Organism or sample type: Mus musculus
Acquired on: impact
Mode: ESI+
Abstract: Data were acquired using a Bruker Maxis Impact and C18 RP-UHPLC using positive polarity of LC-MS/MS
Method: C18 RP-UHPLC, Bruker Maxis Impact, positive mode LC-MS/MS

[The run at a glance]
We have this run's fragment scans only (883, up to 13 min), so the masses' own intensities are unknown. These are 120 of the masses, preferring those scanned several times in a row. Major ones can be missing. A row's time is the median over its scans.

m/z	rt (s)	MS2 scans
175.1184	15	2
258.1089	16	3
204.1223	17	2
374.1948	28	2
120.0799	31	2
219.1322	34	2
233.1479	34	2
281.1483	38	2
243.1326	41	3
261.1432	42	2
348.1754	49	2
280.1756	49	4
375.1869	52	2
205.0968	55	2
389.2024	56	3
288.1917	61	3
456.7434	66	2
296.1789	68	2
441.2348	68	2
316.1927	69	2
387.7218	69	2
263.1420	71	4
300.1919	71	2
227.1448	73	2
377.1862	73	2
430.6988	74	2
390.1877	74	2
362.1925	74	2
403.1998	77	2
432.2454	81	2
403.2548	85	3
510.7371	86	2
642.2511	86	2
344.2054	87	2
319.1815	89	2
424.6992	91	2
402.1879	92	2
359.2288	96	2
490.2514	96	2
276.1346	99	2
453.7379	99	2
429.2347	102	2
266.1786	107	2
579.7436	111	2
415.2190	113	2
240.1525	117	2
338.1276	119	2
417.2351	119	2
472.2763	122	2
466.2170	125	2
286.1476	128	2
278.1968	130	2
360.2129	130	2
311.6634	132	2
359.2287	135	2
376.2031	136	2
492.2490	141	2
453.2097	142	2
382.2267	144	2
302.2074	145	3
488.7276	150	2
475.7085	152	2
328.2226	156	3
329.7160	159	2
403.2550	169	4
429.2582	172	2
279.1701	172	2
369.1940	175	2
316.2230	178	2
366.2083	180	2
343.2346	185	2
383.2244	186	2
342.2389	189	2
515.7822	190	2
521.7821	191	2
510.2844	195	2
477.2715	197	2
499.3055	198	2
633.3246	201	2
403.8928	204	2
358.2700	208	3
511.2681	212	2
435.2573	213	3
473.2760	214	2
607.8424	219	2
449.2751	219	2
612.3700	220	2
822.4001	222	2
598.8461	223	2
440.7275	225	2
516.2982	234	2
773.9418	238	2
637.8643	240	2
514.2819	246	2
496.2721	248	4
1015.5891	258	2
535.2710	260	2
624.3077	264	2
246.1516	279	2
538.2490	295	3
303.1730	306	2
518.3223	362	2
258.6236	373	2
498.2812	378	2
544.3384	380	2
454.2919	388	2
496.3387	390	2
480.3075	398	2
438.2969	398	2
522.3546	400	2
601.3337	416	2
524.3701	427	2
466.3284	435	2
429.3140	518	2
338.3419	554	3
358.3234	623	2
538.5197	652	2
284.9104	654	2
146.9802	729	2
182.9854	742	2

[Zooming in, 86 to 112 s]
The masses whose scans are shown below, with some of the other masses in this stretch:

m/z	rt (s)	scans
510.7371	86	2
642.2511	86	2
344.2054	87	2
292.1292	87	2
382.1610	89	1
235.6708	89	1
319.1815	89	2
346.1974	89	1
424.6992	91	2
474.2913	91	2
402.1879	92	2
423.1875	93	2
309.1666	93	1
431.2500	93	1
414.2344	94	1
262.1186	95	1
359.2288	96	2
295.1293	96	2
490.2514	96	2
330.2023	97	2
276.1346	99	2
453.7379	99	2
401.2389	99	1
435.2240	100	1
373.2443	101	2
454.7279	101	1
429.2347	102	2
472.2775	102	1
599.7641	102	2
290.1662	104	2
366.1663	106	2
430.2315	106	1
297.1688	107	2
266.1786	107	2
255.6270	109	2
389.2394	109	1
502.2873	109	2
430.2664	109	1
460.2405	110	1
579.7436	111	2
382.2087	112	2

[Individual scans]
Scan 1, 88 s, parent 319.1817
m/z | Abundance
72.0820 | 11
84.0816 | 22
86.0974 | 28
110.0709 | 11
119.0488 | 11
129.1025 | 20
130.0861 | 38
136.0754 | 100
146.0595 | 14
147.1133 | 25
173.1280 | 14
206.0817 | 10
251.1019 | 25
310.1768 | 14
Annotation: Low-mass fragments fit 130.0861 C6H12NO2+, 110.0709 C5H8N3+. No confident formula. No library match.

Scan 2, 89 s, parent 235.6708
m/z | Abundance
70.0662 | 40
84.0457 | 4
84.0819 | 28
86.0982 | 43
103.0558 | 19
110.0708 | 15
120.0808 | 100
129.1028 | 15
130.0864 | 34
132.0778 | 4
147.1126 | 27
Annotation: No confident formula. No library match.

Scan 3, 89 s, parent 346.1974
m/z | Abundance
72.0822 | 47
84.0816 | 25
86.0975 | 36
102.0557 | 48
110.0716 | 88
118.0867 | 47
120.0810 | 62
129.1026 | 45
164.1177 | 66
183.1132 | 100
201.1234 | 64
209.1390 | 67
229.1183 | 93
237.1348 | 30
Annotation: Tentatively Glu-Val-Val, CC(C)C(NC(=O)C(NC(=O)C(N)CCC(=O)O)C(C)C)C(=O)O or a related isomer (C15H27N3O6, [M+H]+).
Fragment ions:
  84.0816 C5H10N+
  102.0557 C4H8NO2+
  110.0716 C5H8N3+
  118.0867 C5H12NO2+
  164.1177 C9H14N3+ (loss of C6H14O6)
  183.1132 C9H15N2O2+ (loss of C6H13NO4)
  201.1234 C9H17N2O3+ (loss of C6H11NO3)
  209.1390 C9H21O5+ (loss of C6H7N3O)
  229.1183 C10H17N2O4+ (loss of C5H11NO2)
  237.1348 C13H19NO3+•
Chance of each structure for C15H27N3O6 [M+H]+:
  Glu-Val-Val, CC(C)C(NC(=O)C(NC(=O)C(N)CCC(=O)O)C(C)C)C(=O)O (0.37)
  something else (0.63)

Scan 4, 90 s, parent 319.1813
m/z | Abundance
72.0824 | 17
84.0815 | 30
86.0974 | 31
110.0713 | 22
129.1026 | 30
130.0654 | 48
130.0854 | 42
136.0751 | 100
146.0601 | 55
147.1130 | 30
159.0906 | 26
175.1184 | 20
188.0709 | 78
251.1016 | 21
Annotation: Low-mass fragments fit 147.1130 C6H15N2O2+, 130.0654 C9H8N+, 84.0815 C5H10N+. No confident formula. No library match.

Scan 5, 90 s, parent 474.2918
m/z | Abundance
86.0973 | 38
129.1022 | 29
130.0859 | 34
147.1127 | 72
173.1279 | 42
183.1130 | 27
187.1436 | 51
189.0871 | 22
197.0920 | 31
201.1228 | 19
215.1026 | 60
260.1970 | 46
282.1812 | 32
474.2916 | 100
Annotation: Ion C21H40N5O7+, likely [M+H]+ of C21H39N5O7; structure open. Class: Carboxylic acids and derivatives.
Fragment ions:
  86.0973 C5H12N+
  130.0859 C6H12NO2+
  147.1127 C6H15N2O2+
  173.1279 C8H17N2O2+
  183.1130 C9H15N2O2+
  187.1436 C9H19N2O2+
  189.0871 C7H13N2O4+
  197.0920 C9H13N2O3+
  201.1228 C9H17N2O3+
  215.1026 C9H15N2O4+
  260.1970 C12H26N3O3+
  282.1812 C14H24N3O3+ (loss of C7H16N2O4)
  474.2916 C21H40N5O7+ (precursor)
Chance of each structure for C21H39N5O7 [M+H]+:
  CC(=O)NC(C)C(=O)NC(C(=O)NC(CC(C)C)C(=O)NC(CCCCN)C(=O)O)C(C)O (in silico) (0.13)
  something else (0.87)

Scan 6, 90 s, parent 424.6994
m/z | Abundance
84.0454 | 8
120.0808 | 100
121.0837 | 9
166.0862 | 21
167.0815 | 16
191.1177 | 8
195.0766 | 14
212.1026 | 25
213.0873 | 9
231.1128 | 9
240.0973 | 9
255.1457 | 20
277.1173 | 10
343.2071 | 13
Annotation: Low-mass fragments fit 167.0815 C8H11N2O2+. No confident formula. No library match.

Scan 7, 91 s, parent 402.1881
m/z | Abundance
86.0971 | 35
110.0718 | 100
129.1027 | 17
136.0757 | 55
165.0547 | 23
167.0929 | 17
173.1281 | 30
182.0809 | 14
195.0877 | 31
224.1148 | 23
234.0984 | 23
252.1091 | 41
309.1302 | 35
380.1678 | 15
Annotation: Low-mass fragments fit 136.0757 C8H10NO+, 86.0971 C5H12N+. No confident formula. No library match.

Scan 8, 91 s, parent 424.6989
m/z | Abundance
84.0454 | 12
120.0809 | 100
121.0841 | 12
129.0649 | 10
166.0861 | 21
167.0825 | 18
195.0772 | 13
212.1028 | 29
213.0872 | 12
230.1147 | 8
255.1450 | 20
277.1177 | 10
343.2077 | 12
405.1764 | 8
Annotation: Low-mass fragments fit 129.0649 C5H9N2O2+. No confident formula. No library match.

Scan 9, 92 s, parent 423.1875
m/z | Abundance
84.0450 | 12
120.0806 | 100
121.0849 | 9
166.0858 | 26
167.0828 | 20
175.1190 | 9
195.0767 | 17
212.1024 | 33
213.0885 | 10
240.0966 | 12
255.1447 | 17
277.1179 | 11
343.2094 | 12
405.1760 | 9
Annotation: Ion C19H27N4O7+, likely [M+H]+ of C19H26N4O7; structure open.
Fragment ions:
  84.0450 C4H6NO+
  166.0858 C9H12NO2+
  175.1190 C6H15N4O2+
  195.0767 C9H11N2O3+
  212.1024 C9H14N3O3+
  213.0885 C12H11N3O+•
  240.0966 C10H14N3O4+ (loss of C9H13NO3)
  277.1179 C14H17N2O4+ (loss of C5H10N2O3)
  405.1760 C19H25N4O6+ (loss of H2O)
Chance of each structure for C19H26N4O7 [M+H]+:
  Glu-Gln-Phe, NC(=O)CCC(NC(=O)C(N)CCC(=O)O)C(=O)NC(Cc1ccccc1)C(=O)O (0.15)
  Gln-Glu-Phe, NC(=O)CCC(N)C(=O)NC(CCC(=O)O)C(=O)NC(Cc1ccccc1)C(=O)O (0.09)
  something else (0.76)

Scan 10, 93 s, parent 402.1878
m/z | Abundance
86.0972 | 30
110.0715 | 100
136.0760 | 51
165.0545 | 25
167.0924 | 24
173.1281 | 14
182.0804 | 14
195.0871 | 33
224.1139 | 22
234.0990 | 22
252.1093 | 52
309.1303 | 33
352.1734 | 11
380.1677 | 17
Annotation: Low-mass fragments fit 136.0760 C8H10NO+. No confident formula. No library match.

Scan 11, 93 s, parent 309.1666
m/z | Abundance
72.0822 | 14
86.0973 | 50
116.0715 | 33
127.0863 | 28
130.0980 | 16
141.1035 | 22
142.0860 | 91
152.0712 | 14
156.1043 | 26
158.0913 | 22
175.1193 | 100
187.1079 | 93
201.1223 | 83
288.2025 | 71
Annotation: Low-mass fragments fit 142.0860 C7H12NO2+. No confident formula. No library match.

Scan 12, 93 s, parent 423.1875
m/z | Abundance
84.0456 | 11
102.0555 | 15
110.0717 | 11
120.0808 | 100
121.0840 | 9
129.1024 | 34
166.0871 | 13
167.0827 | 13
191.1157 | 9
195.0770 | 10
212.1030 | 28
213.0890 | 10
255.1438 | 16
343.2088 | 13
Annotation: Tentative composition C19H27N4O7+.
Fragment ions:
  102.0555 C4H8NO2+
  110.0717 C5H8N3+
  195.0770 C9H11N2O3+
  212.1030 C9H14N3O3+
Chance of each structure for C19H26N4O7 [M+H]+:
  Glu-Gln-Phe, NC(=O)CCC(NC(=O)C(N)CCC(=O)O)C(=O)NC(Cc1ccccc1)C(=O)O (0.07)
  Gln-Glu-Phe, NC(=O)CCC(N)C(=O)NC(CCC(=O)O)C(=O)NC(Cc1ccccc1)C(=O)O (0.05)
  Phe-Gln-Glu, NC(=O)CCC(NC(=O)C(N)Cc1ccccc1)C(=O)NC(CCC(=O)O)C(=O)O (0.03)
  something else (0.85)

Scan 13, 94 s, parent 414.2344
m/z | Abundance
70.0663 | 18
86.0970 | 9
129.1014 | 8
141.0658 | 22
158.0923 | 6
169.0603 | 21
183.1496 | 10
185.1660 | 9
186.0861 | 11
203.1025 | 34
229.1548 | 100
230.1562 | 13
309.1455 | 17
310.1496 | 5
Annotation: Tentative composition C18H32N5O6+. This ion alone may not settle the call.
Fragment ions:
  86.0970 C5H12N+
  141.0658 C6H9N2O2+
  158.0923 C6H12N3O2+
  169.0603 C7H9N2O3+
  183.1496 C10H19N2O+
  203.1025 C8H15N2O4+
  229.1548 C11H21N2O3+ (loss of C7H11N3O3)
  309.1455 C15H21N2O5+ (loss of C3H11N3O)

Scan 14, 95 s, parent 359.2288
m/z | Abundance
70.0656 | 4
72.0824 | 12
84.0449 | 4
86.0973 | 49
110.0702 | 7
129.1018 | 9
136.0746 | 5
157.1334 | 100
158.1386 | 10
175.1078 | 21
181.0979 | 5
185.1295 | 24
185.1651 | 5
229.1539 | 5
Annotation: Tentative composition C16H31N4O5+. This scan alone may not settle the call.
Fragment ions:
  70.0656 C4H8N+
  84.0449 C4H6NO+
  86.0973 C5H12N+
  110.0702 C5H8N3+
  157.1334 C8H17N2O+
  175.1078 C7H15N2O3+ (loss of C9H16N2O2)
  181.0979 C9H13N2O2+ (loss of C7H18N2O3)
  185.1651 C10H21N2O+ (loss of C6H10N2O4)
  229.1539 C11H21N2O3+ (loss of C5H10N2O2)
Chance of each structure for C16H30N4O5 [M+H]+:
  CC(C)CC(N)C(=O)NC(C)C(=O)NCC(=O)NC(C(=O)O)C(C)C (0.10)
  something else (0.90)

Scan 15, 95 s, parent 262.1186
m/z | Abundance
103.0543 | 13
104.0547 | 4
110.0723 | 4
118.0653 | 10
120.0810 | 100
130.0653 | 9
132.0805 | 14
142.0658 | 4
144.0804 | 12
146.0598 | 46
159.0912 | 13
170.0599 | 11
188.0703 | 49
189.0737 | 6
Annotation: Likely Glycyl-tryptophan, NCC(=O)NC(Cc1c[nH]c2ccccc12)C(=O)O or a close isomer (C13H15N3O3, [M+H]+). Class: Carboxylic acids and derivatives.
Fragment ions:
  103.0543 C8H7+ (loss of C5H9N3O3)
  118.0653 C8H8N+ (loss of C5H8N2O3)
  130.0653 C9H8N+ (loss of C4H8N2O3)
  132.0805 C9H10N+ (loss of C4H6N2O3)
  142.0658 C10H8N+ (loss of C3H8N2O3)
  144.0804 C10H10N+ (loss of C3H6N2O3)
  146.0598 C9H8NO+ (loss of C4H8N2O2)
  159.0912 C10H11N2+ (loss of C3H5NO3)
  170.0599 C11H8NO+ (loss of C2H8N2O2)
  188.0703 C11H10NO2+ (loss of C2H6N2O)

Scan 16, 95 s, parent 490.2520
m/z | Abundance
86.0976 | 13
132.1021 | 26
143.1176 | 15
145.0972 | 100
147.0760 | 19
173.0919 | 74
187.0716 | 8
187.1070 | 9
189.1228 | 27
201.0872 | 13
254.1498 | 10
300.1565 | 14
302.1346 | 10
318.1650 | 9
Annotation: Low-mass fragments fit 173.0919 C7H13N2O3+, 147.0760 C5H11N2O3+, 145.0972 C6H13N2O2+, 132.1021 C6H14NO2+. Formula candidates: C25H36N3O7+, score 0.14. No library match.

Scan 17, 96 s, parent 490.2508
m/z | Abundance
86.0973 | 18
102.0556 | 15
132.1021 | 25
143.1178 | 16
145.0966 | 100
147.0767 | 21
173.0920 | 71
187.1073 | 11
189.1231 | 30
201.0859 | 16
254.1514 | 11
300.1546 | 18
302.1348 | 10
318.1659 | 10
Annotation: Low-mass fragments fit 173.0920 C7H13N2O3+, 145.0966 C6H13N2O2+, 143.1178 C7H15N2O+, 132.1021 C6H14NO2+, 102.0556 C4H8NO2+. No confident formula. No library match.

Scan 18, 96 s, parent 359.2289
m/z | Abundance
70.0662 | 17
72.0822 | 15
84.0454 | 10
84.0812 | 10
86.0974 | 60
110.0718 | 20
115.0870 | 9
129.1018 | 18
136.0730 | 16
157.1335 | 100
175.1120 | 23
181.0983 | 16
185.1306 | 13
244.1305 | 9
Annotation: Tentative composition C16H31N4O5+. This scan alone may not settle the call.
Fragment ions:
  84.0812 C5H10N+
  110.0718 C5H8N3+
  115.0870 C5H11N2O+
  157.1335 C8H17N2O+
  175.1120 C12H15O+
Chance of each structure for C16H30N4O5 [M+H]+:
  CC(C)CC(N)C(=O)NC(C)C(=O)NCC(=O)NC(C(=O)O)C(C)C (0.10)
  something else (0.90)

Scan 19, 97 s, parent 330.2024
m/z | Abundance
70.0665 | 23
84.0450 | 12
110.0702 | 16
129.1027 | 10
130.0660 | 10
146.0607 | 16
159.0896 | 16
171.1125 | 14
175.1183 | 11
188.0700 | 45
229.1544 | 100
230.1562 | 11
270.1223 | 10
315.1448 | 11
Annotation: Ion C15H28N3O5+, likely [M+H]+ of C15H27N3O5; structure open. This scan alone may not settle the call.
Fragment ions:
  84.0450 C4H6NO+
  110.0702 C5H8N3+
  146.0607 C9H8NO+
  171.1125 C8H15N2O2+ (loss of C7H13NO3)
  229.1544 C11H21N2O3+ (loss of C4H7NO2)
Chance of each structure for C15H27N3O5 [M+H]+:
  Thr-Pro-Ile, CCC(C)C(NC(=O)C1CCCN1C(=O)C(N)C(C)O)C(=O)O (0.22)
  Thr-Pro-Leu, CC(C)CC(NC(=O)C1CCCN1C(=O)C(N)C(C)O)C(=O)O (0.12)
  something else (0.66)

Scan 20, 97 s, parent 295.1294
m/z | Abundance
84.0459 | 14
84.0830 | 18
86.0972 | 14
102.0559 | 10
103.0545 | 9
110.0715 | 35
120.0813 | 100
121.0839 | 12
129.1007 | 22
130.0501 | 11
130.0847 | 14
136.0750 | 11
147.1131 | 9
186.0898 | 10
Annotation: Tentative composition C14H19N2O5+. Class: Carboxylic acids and derivatives.
Fragment ions:
  86.0972 C5H12N+
  103.0545 C8H7+ (loss of C6H12N2O5)
  130.0501 C5H8NO3+ (loss of C9H11NO2)
  136.0750 C8H10NO+ (loss of C6H9NO4)
  147.1131 C6H15N2O2+ (loss of C8H4O3)
Chance of each structure for C14H18N2O5 [M+H]+:
  Glutamylphenylalanine, NC(CCC(=O)NC(Cc1ccccc1)C(=O)O)C(=O)O (0.38)
  something else (0.62)

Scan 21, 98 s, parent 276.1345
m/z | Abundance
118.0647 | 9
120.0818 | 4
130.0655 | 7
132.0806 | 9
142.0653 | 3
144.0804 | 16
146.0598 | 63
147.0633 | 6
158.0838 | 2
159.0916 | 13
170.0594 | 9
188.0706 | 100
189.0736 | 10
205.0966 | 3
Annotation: Likely Alanyl-tryptophan, CC(N)C(=O)NC(Cc1c[nH]c2ccccc12)C(=O)O or a close isomer (C14H17N3O3, [M+H]+). Class: Carboxylic acids and derivatives.
Fragment ions:
  118.0647 C8H8N+ (loss of C6H10N2O3)
  130.0655 C9H8N+ (loss of C5H10N2O3)
  132.0806 C9H10N+ (loss of C5H8N2O3)
  144.0804 C10H10N+ (loss of C4H8N2O3)
  146.0598 C9H8NO+ (loss of C5H10N2O2)
  159.0916 C10H11N2+ (loss of C4H7NO3)
  170.0594 C11H8NO+ (loss of C3H10N2O2)
  188.0706 C11H10NO2+ (loss of C3H8N2O)

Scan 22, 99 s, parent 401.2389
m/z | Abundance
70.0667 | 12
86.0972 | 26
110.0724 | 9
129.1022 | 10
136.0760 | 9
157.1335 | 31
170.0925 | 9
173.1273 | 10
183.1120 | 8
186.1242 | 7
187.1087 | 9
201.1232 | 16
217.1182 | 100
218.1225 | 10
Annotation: Ion C18H33N4O6+, likely [M+H]+ of C18H32N4O6; structure open.
Fragment ions:
  86.0972 C5H12N+
  136.0760 C8H10NO+
  157.1335 C8H17N2O+
  170.0925 C7H12N3O2+
  173.1273 C8H17N2O2+
  183.1120 C9H15N2O2+
  186.1242 C8H16N3O2+
  201.1232 C9H17N2O3+
  217.1182 C9H17N2O4+ (loss of C9H16N2O2)
Chance of each structure for C18H32N4O6 [M+H]+:
  Ala-Leu-Thr-Pro, CC(C)CC(NC(=O)C(C)N)C(=O)NC(C(=O)N1CCCC1C(=O)O)C(C)O (0.11)
  CCC(C)C(NC(=O)C(C)N)C(=O)N1CCCC1C(=O)NC(C(=O)O)C(C)O (in silico) (0.04)
  CCC(C)C(N)C(=O)NC(C)C(=O)N1CCCC1C(=O)NC(C(=O)O)C(C)O (in silico) (0.03)
  CC(C)CC(N)C(=O)NC(C)C(=O)N1CCCC1C(=O)NC(C(=O)O)C(C)O (in silico) (0.03)
  CC(C)CC(NC(=O)C(C)N)C(=O)N1CCCC1C(=O)NC(C(=O)O)C(C)O (in silico) (0.03)
  something else (0.76)

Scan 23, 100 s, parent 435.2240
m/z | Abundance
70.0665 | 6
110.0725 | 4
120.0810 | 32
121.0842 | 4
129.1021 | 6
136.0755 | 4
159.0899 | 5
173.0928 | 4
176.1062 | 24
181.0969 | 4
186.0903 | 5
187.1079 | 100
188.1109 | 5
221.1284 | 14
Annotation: Ion C21H31N4O6+, likely [M+H]+ of C21H30N4O6; structure open. Class: Polypeptides.
Fragment ions:
  176.1062 C11H14NO+
  181.0969 C9H13N2O2+
  186.0903 C12H12NO+
  187.1079 C8H15N2O3+
  221.1284 C12H17N2O2+
Chance of each structure for C21H30N4O6 [M+H]+:
  CC(NC(=O)C1CCCN1C(=O)C(NC(=O)C(N)Cc1ccccc1)C(C)O)C(=O)O (in silico) (0.21)
  something else (0.79)

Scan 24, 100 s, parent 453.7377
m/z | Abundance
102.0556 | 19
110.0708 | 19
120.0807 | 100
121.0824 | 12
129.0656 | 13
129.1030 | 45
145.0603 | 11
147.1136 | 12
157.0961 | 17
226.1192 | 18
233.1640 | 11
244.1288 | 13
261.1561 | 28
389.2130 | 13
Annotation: Low-mass fragments fit 145.0603 C5H9N2O3+, 129.0656 C5H9N2O2+, 110.0708 C5H8N3+, 102.0556 C4H8NO2+. No confident formula. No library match.

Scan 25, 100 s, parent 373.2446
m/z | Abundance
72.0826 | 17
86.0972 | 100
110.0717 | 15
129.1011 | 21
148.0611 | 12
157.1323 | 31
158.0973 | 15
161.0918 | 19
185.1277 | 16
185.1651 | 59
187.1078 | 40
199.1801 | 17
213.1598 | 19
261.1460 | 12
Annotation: Composition C17H33N4O5+; not identified further.
Fragment ions:
  86.0972 C5H12N+
  110.0717 C5H8N3+
  148.0611 C5H10NO4+
  161.0918 C6H13N2O3+
  185.1277 C9H17N2O2+ (loss of C8H16N2O3)
  185.1651 C10H21N2O+ (loss of C7H12N2O4)
  187.1078 C8H15N2O3+ (loss of C9H18N2O2)
  199.1801 C11H23N2O+ (loss of C6H10N2O4)
  213.1598 C11H21N2O2+ (loss of C6H12N2O3)
  261.1460 C14H19N3O2+•

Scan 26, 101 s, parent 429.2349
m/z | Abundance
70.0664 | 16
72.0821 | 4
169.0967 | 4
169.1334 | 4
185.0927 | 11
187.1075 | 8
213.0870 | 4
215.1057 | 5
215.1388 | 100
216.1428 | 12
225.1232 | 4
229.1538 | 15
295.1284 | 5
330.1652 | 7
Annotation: Ion C19H33N4O7+, likely [M+H]+ of C19H32N4O7; structure open. Class: Polypeptides.
Fragment ions:
  169.0967 C8H13N2O2+
  169.1334 C9H17N2O+
  185.0927 C8H13N2O3+
  187.1075 C8H15N2O3+
  213.0870 C9H13N2O4+
  215.1057 C14H15O2+
  215.1388 C10H19N2O3+
  225.1232 C11H17N2O3+
  229.1538 C11H21N2O3+
  295.1284 C14H19N2O5+ (loss of C5H14N2O2)
  330.1652 C14H24N3O6+ (loss of C5H9NO)
Chance of each structure for C19H32N4O7 [M+H]+:
  CC(C)C(N)C(=O)NC(CC(=O)O)C(=O)N1CCCC1C(=O)NC(C(=O)O)C(C)C (in silico) (0.16)
  something else (0.84)

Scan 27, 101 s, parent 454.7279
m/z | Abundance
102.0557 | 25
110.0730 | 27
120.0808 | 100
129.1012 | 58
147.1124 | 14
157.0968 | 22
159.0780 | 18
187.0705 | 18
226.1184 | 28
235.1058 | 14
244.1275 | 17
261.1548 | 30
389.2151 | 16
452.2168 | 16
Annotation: Low-mass fragments fit 147.1124 C6H15N2O2+. No confident formula. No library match.

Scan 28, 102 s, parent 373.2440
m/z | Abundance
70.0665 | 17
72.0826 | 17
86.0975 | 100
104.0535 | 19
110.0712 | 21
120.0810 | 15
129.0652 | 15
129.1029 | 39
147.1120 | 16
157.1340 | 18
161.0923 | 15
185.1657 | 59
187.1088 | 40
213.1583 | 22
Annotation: Composition C17H33N4O5+; not identified further.

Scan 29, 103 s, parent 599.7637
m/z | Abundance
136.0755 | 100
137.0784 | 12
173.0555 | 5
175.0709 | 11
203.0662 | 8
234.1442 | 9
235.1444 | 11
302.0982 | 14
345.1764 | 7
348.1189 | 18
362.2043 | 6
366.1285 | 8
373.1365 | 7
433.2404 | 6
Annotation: Low-mass fragments fit 173.0555 C6H9N2O4+, 136.0755 C8H10NO+. No confident formula. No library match.

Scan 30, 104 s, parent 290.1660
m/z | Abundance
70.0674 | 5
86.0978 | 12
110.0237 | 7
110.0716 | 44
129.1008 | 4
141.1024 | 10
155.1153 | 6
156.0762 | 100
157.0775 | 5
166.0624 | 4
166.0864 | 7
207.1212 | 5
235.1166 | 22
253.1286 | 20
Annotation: Low-mass fragments fit 156.0762 C6H10N3O2+, 141.1024 C7H13N2O+. No confident formula. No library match.

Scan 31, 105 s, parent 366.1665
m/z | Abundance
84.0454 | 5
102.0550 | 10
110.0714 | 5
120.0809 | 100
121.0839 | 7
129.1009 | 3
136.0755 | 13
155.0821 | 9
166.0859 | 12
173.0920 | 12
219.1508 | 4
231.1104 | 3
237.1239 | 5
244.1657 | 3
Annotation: Tentatively Glu-Ala-Phe, CC(NC(=O)C(N)CCC(=O)O)C(=O)NC(Cc1ccccc1)C(=O)O or a related isomer (C17H23N3O6, [M+H]+).
Fragment ions:
  102.0550 C4H8NO2+
  110.0714 C5H8N3+
  136.0755 C8H10NO+
  155.0821 C7H11N2O2+
  166.0859 C9H12NO2+
  173.0920 C7H13N2O3+ (loss of C10H11NO3)
  237.1239 C12H17N2O3+ (loss of C5H7NO3)
Chance of each structure for C17H23N3O6 [M+H]+:
  Glu-Ala-Phe, CC(NC(=O)C(N)CCC(=O)O)C(=O)NC(Cc1ccccc1)C(=O)O (0.42)
  something else (0.58)

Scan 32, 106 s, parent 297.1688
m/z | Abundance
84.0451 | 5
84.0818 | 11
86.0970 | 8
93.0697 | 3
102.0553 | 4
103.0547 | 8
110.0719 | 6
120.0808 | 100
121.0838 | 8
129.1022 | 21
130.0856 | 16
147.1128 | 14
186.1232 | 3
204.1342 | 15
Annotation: Low-mass fragments fit 147.1128 C6H15N2O2+, 103.0547 C8H7+, 86.0970 C5H12N+. No confident formula. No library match.

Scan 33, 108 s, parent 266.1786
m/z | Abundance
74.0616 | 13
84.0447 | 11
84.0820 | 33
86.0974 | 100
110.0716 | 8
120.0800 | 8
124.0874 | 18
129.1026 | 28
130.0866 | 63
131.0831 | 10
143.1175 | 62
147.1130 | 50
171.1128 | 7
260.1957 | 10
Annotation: No confident formula. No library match.

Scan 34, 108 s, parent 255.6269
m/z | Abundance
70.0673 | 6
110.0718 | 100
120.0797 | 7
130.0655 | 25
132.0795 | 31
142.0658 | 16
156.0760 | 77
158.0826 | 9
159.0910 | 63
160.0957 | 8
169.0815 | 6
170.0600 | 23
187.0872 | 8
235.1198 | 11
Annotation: No confident formula. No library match.

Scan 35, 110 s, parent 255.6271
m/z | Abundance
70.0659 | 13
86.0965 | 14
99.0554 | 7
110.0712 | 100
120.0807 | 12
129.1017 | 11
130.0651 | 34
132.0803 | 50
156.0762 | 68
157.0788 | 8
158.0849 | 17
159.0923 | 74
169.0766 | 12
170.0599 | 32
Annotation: No confident formula. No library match.

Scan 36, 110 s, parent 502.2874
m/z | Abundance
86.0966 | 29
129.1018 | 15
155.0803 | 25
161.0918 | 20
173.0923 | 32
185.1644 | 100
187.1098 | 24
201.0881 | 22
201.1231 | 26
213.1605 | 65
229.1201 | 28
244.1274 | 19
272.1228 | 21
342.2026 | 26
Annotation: Ion C22H40N5O8+, likely [M+H]+ of C22H39N5O8; structure open. Class: Polypeptides.
Fragment ions:
  86.0966 C5H12N+
  155.0803 C5H9N5O+•
  161.0918 C6H13N2O3+
  173.0923 C7H13N2O3+
  185.1644 C10H21N2O+
  187.1098 C11H13N3+•
  201.1231 C9H17N2O3+
  213.1605 C11H21N2O2+
  229.1201 C13H15N3O+•
  272.1228 C11H18N3O5+
  342.2026 C16H28N3O5+ (loss of C6H12N2O3)

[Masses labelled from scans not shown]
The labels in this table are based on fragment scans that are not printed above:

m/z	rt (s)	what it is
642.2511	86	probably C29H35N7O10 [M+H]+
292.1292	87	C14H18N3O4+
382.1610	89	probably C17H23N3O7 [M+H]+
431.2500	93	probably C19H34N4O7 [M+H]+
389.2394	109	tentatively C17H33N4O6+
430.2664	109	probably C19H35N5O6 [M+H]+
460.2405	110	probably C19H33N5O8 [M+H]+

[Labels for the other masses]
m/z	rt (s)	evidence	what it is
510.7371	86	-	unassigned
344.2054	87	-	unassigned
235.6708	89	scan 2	unassigned
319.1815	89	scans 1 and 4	unassigned
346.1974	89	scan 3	tentatively Glu-Val-Val or an isomer, C15H27N3O6 [M+H]+
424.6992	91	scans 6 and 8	unassigned
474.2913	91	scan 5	probably C21H39N5O7 [M+H]+
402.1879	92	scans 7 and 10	unassigned
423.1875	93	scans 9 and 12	probably C19H26N4O7 [M+H]+
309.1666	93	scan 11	unassigned
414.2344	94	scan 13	tentatively C18H32N5O6+
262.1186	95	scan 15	likely Glycyl-tryptophan or an isomer, C13H15N3O3 [M+H]+
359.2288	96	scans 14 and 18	tentatively C16H31N4O5+
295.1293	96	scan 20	tentatively C14H19N2O5+
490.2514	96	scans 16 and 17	unassigned
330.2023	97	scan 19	probably C15H27N3O5 [M+H]+
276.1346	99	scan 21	likely Alanyl-tryptophan or an isomer, C14H17N3O3 [M+H]+
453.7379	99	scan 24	unassigned
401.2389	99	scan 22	probably C18H32N4O6 [M+H]+
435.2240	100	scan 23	probably C21H30N4O6 [M+H]+
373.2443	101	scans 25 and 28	C17H33N4O5+
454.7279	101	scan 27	unassigned
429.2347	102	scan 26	probably C19H32N4O7 [M+H]+
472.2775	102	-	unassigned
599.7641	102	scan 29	unassigned
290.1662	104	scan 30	unassigned
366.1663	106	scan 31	tentatively Glu-Ala-Phe or an isomer, C17H23N3O6 [M+H]+
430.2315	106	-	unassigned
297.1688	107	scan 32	unassigned
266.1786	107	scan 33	unassigned
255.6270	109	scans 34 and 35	unassigned
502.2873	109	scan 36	probably C22H39N5O8 [M+H]+
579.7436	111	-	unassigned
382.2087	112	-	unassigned